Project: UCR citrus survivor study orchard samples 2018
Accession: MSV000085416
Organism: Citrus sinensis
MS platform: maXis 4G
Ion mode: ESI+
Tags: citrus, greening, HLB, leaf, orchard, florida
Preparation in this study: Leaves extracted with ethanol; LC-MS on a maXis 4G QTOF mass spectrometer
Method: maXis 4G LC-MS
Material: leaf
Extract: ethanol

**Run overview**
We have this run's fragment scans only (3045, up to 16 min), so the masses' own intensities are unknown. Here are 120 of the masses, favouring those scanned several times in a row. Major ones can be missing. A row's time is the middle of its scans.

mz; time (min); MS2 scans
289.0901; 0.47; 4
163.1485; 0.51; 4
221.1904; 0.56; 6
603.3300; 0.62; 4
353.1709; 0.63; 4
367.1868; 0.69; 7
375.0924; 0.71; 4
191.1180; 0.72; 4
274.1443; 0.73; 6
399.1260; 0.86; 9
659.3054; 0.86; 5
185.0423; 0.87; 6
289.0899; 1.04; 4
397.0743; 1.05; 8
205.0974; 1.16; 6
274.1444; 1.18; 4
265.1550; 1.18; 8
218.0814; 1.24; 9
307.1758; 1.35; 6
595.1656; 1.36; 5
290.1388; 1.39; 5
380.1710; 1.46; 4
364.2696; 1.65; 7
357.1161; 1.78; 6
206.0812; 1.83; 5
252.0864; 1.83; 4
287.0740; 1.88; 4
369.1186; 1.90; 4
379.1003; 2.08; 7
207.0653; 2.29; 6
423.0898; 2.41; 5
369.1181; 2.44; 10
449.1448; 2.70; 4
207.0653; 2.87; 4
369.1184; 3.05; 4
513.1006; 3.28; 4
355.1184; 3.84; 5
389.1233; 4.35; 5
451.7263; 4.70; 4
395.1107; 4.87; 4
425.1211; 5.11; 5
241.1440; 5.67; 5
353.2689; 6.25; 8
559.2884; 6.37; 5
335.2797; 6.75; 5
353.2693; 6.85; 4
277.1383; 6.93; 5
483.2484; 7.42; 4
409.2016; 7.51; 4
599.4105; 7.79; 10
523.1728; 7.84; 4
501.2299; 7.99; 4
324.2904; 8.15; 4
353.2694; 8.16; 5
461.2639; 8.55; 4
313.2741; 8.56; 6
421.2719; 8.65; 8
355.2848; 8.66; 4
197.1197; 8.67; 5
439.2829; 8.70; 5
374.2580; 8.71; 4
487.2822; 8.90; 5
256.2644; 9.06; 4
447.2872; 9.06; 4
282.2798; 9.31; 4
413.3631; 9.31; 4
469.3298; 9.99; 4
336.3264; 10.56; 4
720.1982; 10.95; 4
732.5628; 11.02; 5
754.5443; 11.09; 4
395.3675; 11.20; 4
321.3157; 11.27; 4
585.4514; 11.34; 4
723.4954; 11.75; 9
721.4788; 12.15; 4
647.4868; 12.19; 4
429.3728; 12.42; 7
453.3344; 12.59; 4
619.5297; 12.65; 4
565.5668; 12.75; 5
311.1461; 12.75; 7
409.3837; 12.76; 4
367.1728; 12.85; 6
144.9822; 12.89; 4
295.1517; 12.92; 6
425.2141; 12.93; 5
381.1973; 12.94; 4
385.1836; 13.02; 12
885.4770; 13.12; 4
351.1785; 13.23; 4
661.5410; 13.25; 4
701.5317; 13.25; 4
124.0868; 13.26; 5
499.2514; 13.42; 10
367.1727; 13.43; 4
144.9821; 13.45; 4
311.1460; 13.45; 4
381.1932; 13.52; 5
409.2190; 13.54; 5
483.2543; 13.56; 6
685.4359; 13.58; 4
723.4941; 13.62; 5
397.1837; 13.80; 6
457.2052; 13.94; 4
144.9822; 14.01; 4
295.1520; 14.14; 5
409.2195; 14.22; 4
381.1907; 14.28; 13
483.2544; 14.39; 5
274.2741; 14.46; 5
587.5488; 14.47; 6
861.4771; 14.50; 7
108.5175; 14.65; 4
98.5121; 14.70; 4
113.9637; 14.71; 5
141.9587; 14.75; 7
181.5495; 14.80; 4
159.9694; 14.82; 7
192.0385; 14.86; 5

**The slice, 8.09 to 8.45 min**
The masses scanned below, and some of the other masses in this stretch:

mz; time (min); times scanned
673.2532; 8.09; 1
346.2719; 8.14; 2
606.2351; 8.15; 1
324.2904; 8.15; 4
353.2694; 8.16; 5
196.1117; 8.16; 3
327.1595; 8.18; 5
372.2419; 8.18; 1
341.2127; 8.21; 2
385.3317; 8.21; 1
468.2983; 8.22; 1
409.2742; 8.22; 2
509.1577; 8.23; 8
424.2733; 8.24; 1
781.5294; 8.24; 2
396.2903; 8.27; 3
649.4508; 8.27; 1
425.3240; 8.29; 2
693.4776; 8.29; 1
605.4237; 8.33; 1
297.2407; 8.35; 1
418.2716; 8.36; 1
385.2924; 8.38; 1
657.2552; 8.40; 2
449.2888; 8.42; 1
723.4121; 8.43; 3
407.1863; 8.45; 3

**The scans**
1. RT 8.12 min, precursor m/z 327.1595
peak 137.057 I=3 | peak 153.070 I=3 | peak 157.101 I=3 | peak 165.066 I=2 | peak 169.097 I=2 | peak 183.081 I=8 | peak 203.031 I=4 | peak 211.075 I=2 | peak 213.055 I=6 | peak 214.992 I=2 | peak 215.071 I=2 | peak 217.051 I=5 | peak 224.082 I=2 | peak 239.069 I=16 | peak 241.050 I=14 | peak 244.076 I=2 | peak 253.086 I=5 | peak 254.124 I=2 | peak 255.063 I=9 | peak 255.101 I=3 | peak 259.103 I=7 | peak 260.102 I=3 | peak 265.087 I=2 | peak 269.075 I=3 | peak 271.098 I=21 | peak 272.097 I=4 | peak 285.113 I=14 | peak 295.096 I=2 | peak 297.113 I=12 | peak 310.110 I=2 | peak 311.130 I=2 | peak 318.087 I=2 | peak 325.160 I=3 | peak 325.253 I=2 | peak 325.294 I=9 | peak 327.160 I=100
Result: Ion formula C20H23O4+; adduct and structure open. A better scan would help confirm this.

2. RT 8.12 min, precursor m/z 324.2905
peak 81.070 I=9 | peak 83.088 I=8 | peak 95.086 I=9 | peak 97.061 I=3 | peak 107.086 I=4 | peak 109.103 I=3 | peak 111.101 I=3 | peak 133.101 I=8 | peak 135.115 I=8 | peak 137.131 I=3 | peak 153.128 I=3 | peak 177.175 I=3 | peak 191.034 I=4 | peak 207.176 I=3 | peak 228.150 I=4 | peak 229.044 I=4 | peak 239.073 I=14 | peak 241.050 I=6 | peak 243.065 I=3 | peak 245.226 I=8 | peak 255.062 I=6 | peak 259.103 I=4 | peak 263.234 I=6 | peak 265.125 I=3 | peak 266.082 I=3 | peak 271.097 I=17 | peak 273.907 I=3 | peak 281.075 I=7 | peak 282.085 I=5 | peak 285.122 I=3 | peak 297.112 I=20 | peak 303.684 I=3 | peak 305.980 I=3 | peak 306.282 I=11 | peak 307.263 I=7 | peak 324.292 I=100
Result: Mass differences fit NH3 to 307.263. Low-mass fragments fit 153.128 C10H17O+, 81.070 C6H9+.

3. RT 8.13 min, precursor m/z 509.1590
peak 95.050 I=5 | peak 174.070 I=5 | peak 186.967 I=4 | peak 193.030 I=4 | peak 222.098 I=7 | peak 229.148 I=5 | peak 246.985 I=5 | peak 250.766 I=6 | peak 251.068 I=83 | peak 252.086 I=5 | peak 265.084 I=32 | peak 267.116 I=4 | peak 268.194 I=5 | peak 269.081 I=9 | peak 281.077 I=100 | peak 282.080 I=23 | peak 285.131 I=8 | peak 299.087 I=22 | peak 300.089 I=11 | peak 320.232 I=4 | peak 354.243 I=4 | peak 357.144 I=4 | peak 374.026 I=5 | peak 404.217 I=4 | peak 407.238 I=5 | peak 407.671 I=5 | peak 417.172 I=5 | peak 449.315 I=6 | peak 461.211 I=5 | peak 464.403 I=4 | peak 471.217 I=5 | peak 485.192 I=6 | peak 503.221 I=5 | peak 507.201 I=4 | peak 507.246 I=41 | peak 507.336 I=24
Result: Tentative composition C29H26NaO7+. A better scan would help confirm this.
Peak formulas, by exact mass: 95.050 C6H7O+; 251.068 C14H12NaO3+; 265.084 C15H14NaO3+; 267.116 C21H15+; 269.081 C16H13O4+; 281.077 C15H14NaO4+

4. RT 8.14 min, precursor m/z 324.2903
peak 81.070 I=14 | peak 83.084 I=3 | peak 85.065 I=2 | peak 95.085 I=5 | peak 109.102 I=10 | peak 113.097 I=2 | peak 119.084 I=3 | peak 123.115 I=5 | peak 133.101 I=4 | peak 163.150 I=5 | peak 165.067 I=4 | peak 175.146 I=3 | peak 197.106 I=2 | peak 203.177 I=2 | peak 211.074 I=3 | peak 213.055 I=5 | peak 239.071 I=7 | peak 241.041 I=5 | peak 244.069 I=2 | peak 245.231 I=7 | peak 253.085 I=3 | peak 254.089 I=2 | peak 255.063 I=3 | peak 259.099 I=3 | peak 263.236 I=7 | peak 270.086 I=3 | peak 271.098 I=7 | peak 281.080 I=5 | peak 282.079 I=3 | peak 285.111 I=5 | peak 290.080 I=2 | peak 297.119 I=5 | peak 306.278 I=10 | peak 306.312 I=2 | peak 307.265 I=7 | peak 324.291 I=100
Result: Likely formula C20H37NO2 ([M+H]+, ion C20H38NO2+).

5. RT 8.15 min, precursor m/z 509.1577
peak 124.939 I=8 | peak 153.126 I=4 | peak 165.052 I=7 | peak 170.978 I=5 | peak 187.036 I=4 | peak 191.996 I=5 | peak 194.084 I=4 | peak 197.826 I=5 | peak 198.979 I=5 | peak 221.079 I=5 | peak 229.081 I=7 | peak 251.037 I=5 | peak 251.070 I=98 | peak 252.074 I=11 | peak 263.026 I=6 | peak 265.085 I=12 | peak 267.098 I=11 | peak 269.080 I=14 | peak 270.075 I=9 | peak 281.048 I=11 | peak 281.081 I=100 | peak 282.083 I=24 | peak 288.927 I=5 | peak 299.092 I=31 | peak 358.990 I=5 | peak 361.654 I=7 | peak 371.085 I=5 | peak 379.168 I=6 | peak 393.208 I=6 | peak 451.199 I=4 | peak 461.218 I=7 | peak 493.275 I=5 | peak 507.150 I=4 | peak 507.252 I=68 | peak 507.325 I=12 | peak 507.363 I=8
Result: Likely formula C29H26O7 ([M+Na]+, ion C29H26NaO7+). A better scan would help confirm this.
Peak formulas, by exact mass: 165.052 C7H10NaO3+; 187.036 C9H8NaO3+; 221.079 C10H14NaO4+; 251.070 C16H11O3+; 265.085 C17H13O3+; 267.098 C15H16NaO3+; 269.080 C16H13O4+; 281.081 C17H13O4+

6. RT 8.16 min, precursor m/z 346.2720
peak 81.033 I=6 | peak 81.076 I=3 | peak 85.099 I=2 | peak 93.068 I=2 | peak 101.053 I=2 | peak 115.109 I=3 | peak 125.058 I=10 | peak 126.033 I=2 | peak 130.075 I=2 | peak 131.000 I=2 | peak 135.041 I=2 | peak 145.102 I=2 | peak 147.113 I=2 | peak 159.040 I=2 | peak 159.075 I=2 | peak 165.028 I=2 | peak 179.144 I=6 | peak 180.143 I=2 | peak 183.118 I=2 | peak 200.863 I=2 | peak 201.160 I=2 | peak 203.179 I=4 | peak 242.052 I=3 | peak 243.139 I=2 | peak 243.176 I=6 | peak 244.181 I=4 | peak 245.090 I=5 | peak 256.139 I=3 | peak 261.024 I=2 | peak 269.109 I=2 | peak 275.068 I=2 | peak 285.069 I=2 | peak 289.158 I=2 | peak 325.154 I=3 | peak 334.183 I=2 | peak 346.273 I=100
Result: Appears at about the same time as scan 4, and together they fit one molecule, C20H37NO2, as [M+H]+ there and [M+Na]+ here. So this ion is probably C20H37NNaO2+.

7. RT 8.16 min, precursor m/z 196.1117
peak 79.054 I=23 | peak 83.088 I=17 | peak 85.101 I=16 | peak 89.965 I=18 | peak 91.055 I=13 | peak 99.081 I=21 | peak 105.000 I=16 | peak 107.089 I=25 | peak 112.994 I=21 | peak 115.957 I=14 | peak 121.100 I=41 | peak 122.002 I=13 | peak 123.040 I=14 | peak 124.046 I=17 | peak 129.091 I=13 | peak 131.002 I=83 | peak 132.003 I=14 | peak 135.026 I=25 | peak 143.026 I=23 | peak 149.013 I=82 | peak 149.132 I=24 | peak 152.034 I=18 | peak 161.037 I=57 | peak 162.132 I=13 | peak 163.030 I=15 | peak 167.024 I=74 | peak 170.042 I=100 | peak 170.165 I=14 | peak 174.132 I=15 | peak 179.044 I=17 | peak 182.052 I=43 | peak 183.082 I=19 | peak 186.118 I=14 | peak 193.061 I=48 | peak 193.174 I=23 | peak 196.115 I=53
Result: Low-mass fragments fit 85.101 C6H13+.

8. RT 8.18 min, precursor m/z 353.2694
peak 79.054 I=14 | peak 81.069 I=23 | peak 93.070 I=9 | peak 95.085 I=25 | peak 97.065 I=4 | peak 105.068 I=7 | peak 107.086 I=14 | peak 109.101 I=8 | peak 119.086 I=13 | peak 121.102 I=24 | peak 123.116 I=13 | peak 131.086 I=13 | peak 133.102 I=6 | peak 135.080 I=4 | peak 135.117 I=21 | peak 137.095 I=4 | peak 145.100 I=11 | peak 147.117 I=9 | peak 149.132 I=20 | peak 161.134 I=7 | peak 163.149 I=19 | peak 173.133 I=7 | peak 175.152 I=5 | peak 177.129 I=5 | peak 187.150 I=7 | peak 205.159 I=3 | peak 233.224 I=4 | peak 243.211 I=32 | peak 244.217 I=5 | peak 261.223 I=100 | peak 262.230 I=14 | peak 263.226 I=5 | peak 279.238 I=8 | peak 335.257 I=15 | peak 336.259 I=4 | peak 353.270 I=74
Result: Ion formula C21H37O4+; adduct and structure open. Class: Fatty Acyls.
Peak formulas, by exact mass: 79.054 C6H7+; 81.069 C6H9+; 93.070 C7H9+; 95.085 C7H11+; 107.086 C8H11+; 109.101 C8H13+; 119.086 C9H11+; 121.102 C9H13+; 123.116 C9H15+; 131.086 C10H11+; 135.117 C10H15+; 145.100 C11H13+; 147.117 C11H15+; 149.132 C11H17+; 173.133 C13H17+; 243.211 C18H27+; 335.257 C21H35O3+; 353.270 precursor

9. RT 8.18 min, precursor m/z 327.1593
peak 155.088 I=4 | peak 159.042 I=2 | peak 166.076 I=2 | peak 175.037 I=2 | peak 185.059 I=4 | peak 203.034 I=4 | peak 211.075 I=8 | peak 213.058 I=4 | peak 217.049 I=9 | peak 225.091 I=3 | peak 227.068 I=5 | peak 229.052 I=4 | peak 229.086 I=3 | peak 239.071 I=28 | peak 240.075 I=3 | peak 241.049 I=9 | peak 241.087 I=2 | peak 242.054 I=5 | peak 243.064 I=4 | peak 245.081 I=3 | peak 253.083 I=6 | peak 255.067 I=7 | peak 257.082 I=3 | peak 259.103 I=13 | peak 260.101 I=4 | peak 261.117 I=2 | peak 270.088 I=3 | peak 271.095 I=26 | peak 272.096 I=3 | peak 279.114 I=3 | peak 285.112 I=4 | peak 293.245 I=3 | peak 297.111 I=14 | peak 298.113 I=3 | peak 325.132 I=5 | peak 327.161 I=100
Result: Mass differences fit C3H6 to 285.112, C4H8 to 271.095.

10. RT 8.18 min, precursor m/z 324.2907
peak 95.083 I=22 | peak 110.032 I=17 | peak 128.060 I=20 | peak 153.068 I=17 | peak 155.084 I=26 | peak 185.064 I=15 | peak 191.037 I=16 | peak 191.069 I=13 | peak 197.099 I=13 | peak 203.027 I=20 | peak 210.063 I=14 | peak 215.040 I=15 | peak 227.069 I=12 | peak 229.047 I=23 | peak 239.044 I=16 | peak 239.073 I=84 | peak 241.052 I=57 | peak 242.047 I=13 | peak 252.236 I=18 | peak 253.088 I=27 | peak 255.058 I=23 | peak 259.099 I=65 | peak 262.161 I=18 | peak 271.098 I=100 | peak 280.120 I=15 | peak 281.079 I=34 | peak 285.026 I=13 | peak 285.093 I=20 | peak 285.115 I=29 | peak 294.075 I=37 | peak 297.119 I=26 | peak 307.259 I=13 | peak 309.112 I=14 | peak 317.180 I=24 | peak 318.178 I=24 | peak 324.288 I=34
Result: Ion formula C20H38NO2+; adduct and structure open. A better scan would help confirm this. Some main peaks are unassigned, so the spectrum may be mixed.

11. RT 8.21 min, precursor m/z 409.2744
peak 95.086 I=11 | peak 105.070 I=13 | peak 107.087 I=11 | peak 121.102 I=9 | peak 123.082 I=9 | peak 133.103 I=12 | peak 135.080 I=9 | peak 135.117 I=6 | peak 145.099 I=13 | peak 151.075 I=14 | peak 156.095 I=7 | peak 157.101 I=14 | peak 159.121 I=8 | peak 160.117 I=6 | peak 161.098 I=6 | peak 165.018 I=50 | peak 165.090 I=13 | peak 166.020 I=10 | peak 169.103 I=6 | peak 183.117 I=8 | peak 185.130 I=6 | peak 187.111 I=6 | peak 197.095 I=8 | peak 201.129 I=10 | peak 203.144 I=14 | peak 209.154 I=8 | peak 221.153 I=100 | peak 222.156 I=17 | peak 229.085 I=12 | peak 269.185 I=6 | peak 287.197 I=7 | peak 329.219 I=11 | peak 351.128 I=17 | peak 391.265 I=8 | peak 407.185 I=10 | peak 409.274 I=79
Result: Tentative composition C27H37O3+.
Peak formulas, by exact mass: 95.086 C7H11+; 105.070 C8H9+; 135.080 C9H11O+; 135.117 C10H15+; 151.075 C9H11O2+; 157.101 C12H13+; 165.090 C10H13O2+; 183.117 C14H15+; 187.111 C13H15O+; 197.095 C14H13O+; 203.144 C14H19O+; 209.154 C13H21O2+; 221.153 C14H21O2+; 229.085 C14H13O3+; 409.274 precursor

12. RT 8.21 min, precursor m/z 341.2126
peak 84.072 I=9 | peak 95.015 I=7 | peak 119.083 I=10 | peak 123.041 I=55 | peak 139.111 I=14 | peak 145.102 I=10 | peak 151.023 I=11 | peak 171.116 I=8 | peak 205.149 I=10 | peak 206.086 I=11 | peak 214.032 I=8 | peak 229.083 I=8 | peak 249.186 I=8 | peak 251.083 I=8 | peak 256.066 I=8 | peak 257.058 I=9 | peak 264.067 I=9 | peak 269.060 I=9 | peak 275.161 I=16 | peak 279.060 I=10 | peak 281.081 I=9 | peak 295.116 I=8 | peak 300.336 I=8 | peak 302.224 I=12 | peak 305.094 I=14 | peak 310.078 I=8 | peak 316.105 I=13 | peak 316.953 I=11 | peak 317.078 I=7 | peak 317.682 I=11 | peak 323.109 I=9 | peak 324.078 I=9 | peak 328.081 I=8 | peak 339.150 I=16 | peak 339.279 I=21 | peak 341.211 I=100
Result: Tentative composition C22H29O3+. A better scan would help confirm this. Some main peaks are unassigned, so the spectrum may be mixed.

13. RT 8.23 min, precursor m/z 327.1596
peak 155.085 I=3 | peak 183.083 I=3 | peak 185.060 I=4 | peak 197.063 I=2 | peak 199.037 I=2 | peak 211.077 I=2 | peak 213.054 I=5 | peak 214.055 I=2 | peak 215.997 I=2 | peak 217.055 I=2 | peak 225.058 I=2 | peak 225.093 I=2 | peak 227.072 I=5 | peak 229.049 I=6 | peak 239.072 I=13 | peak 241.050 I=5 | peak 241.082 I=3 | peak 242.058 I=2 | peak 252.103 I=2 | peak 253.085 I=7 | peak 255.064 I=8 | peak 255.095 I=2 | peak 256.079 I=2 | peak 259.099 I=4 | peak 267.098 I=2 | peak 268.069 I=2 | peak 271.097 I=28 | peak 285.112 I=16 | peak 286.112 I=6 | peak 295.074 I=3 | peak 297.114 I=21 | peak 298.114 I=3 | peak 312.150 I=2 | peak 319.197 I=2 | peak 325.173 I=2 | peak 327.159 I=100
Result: Likely formula C20H22O4 ([M+H]+, ion C20H23O4+).

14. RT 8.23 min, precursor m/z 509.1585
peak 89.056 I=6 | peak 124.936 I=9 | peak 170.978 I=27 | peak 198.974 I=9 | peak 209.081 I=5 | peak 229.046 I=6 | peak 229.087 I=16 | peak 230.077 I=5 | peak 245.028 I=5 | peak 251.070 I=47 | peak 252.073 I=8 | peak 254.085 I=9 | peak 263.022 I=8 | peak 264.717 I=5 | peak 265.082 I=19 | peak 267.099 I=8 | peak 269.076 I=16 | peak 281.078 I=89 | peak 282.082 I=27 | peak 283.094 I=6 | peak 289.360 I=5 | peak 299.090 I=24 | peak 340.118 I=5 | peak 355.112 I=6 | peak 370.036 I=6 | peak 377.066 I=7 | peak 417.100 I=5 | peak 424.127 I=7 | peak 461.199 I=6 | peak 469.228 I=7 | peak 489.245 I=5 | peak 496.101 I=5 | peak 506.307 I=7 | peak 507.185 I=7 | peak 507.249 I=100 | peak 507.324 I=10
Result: Tentative composition C29H26NaO7+. A better scan would help confirm this.

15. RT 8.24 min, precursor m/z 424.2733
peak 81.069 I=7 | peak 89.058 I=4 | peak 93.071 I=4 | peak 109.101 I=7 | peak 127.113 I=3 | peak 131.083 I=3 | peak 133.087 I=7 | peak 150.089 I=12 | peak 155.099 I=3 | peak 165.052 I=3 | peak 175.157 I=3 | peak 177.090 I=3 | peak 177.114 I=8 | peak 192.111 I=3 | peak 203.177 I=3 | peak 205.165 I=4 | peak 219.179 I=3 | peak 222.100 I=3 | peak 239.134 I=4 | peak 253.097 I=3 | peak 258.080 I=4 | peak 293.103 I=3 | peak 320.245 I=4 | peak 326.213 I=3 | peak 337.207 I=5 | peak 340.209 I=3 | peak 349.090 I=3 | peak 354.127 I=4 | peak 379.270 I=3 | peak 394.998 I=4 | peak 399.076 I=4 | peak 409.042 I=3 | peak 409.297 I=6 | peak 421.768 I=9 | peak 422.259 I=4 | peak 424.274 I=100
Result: Low-mass fragments fit 109.101 C8H13+.

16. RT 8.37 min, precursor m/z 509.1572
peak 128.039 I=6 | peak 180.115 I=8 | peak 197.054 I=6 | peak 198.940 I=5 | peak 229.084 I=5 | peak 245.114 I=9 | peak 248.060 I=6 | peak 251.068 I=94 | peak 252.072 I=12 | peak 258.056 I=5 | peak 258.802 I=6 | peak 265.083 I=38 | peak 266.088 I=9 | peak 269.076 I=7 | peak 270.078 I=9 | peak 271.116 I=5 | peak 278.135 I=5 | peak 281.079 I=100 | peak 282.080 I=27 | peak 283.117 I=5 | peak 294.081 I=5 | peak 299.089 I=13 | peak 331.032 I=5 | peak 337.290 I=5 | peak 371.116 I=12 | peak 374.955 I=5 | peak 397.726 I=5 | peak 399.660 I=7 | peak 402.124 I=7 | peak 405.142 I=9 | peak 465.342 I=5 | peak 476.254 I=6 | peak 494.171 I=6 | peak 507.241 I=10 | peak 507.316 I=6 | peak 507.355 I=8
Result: Likely metal adduct ion.

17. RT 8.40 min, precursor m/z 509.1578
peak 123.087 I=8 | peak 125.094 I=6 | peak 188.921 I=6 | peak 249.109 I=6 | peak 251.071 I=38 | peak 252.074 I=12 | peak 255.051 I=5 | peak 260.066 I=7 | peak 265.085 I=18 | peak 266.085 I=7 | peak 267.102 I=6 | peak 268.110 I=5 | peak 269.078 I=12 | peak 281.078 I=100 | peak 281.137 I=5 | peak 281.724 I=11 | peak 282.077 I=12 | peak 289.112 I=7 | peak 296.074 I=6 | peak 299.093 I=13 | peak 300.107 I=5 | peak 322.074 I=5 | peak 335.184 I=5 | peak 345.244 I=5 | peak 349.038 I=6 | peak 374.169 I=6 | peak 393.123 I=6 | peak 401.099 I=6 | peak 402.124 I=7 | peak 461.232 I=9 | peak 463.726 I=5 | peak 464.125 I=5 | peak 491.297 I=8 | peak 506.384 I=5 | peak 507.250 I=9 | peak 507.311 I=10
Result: Tentative composition C26H30KO8+. A better scan would help confirm this.
Peak formulas, by exact mass: 251.071 C16H11O3+; 265.085 C17H13O3+; 267.102 C17H15O3+; 269.078 C11H18KO5+; 281.078 C12H18KO5+; 335.184 C19H27O5+; 393.123 C25H22KO2+; 401.099 C19H22KO7+

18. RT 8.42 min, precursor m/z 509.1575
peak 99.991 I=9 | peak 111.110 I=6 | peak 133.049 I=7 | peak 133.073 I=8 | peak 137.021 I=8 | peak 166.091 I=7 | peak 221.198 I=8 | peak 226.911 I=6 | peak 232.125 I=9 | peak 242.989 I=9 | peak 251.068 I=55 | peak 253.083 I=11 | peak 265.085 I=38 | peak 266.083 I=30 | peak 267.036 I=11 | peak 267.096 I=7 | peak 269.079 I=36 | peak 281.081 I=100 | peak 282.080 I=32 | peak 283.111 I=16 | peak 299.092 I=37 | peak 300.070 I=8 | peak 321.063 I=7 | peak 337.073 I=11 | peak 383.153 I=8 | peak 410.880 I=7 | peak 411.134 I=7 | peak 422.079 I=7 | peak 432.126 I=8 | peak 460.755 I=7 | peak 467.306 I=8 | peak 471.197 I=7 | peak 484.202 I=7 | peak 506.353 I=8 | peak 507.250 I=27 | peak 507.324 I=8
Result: Tentative composition C26H30KO8+. A better scan would help confirm this.
Peak formulas, by exact mass: 133.049 C5H9O4+; 242.989 C7H8KO7+; 251.068 C11H16KO4+; 253.083 C11H18KO4+; 265.085 C17H13O3+; 281.081 C17H13O4+; 282.080 C19H15K+•; 299.092 C17H15O5+; 411.134 C25H24KO3+

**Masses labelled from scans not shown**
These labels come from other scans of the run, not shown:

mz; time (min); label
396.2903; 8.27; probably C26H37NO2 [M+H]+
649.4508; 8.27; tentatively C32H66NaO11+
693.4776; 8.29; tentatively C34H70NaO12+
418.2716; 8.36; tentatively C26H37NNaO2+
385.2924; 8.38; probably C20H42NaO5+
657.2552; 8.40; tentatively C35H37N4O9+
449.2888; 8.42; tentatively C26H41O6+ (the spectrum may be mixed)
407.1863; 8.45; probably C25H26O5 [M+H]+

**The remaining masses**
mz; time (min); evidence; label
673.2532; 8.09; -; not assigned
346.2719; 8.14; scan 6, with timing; probably [M+Na]+ of the molecule that gives 324.2904 (C20H37NO2)
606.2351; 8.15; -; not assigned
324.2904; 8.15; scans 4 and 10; probably C20H37NO2 [M+H]+
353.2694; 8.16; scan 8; C21H37O4+
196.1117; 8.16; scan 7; not assigned
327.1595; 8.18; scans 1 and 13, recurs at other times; probably C20H22O4 [M+H]+ (perhaps background, or a peak's tail)
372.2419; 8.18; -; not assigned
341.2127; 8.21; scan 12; tentatively C22H29O3+ (the spectrum may be mixed)
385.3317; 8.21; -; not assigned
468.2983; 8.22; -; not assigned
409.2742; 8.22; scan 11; tentatively C27H37O3+
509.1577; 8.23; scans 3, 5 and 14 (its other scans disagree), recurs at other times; probably C29H26O7 [M+Na]+ (perhaps background, or a peak's tail)
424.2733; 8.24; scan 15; not assigned
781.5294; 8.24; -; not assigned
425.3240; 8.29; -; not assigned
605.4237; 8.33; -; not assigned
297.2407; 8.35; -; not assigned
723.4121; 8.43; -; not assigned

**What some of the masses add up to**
- At 8.15 min, 2 masses probably come from one molecule, C20H37NO2: 324.2904 [M+H]+ and 346.2719 [M+Na]+.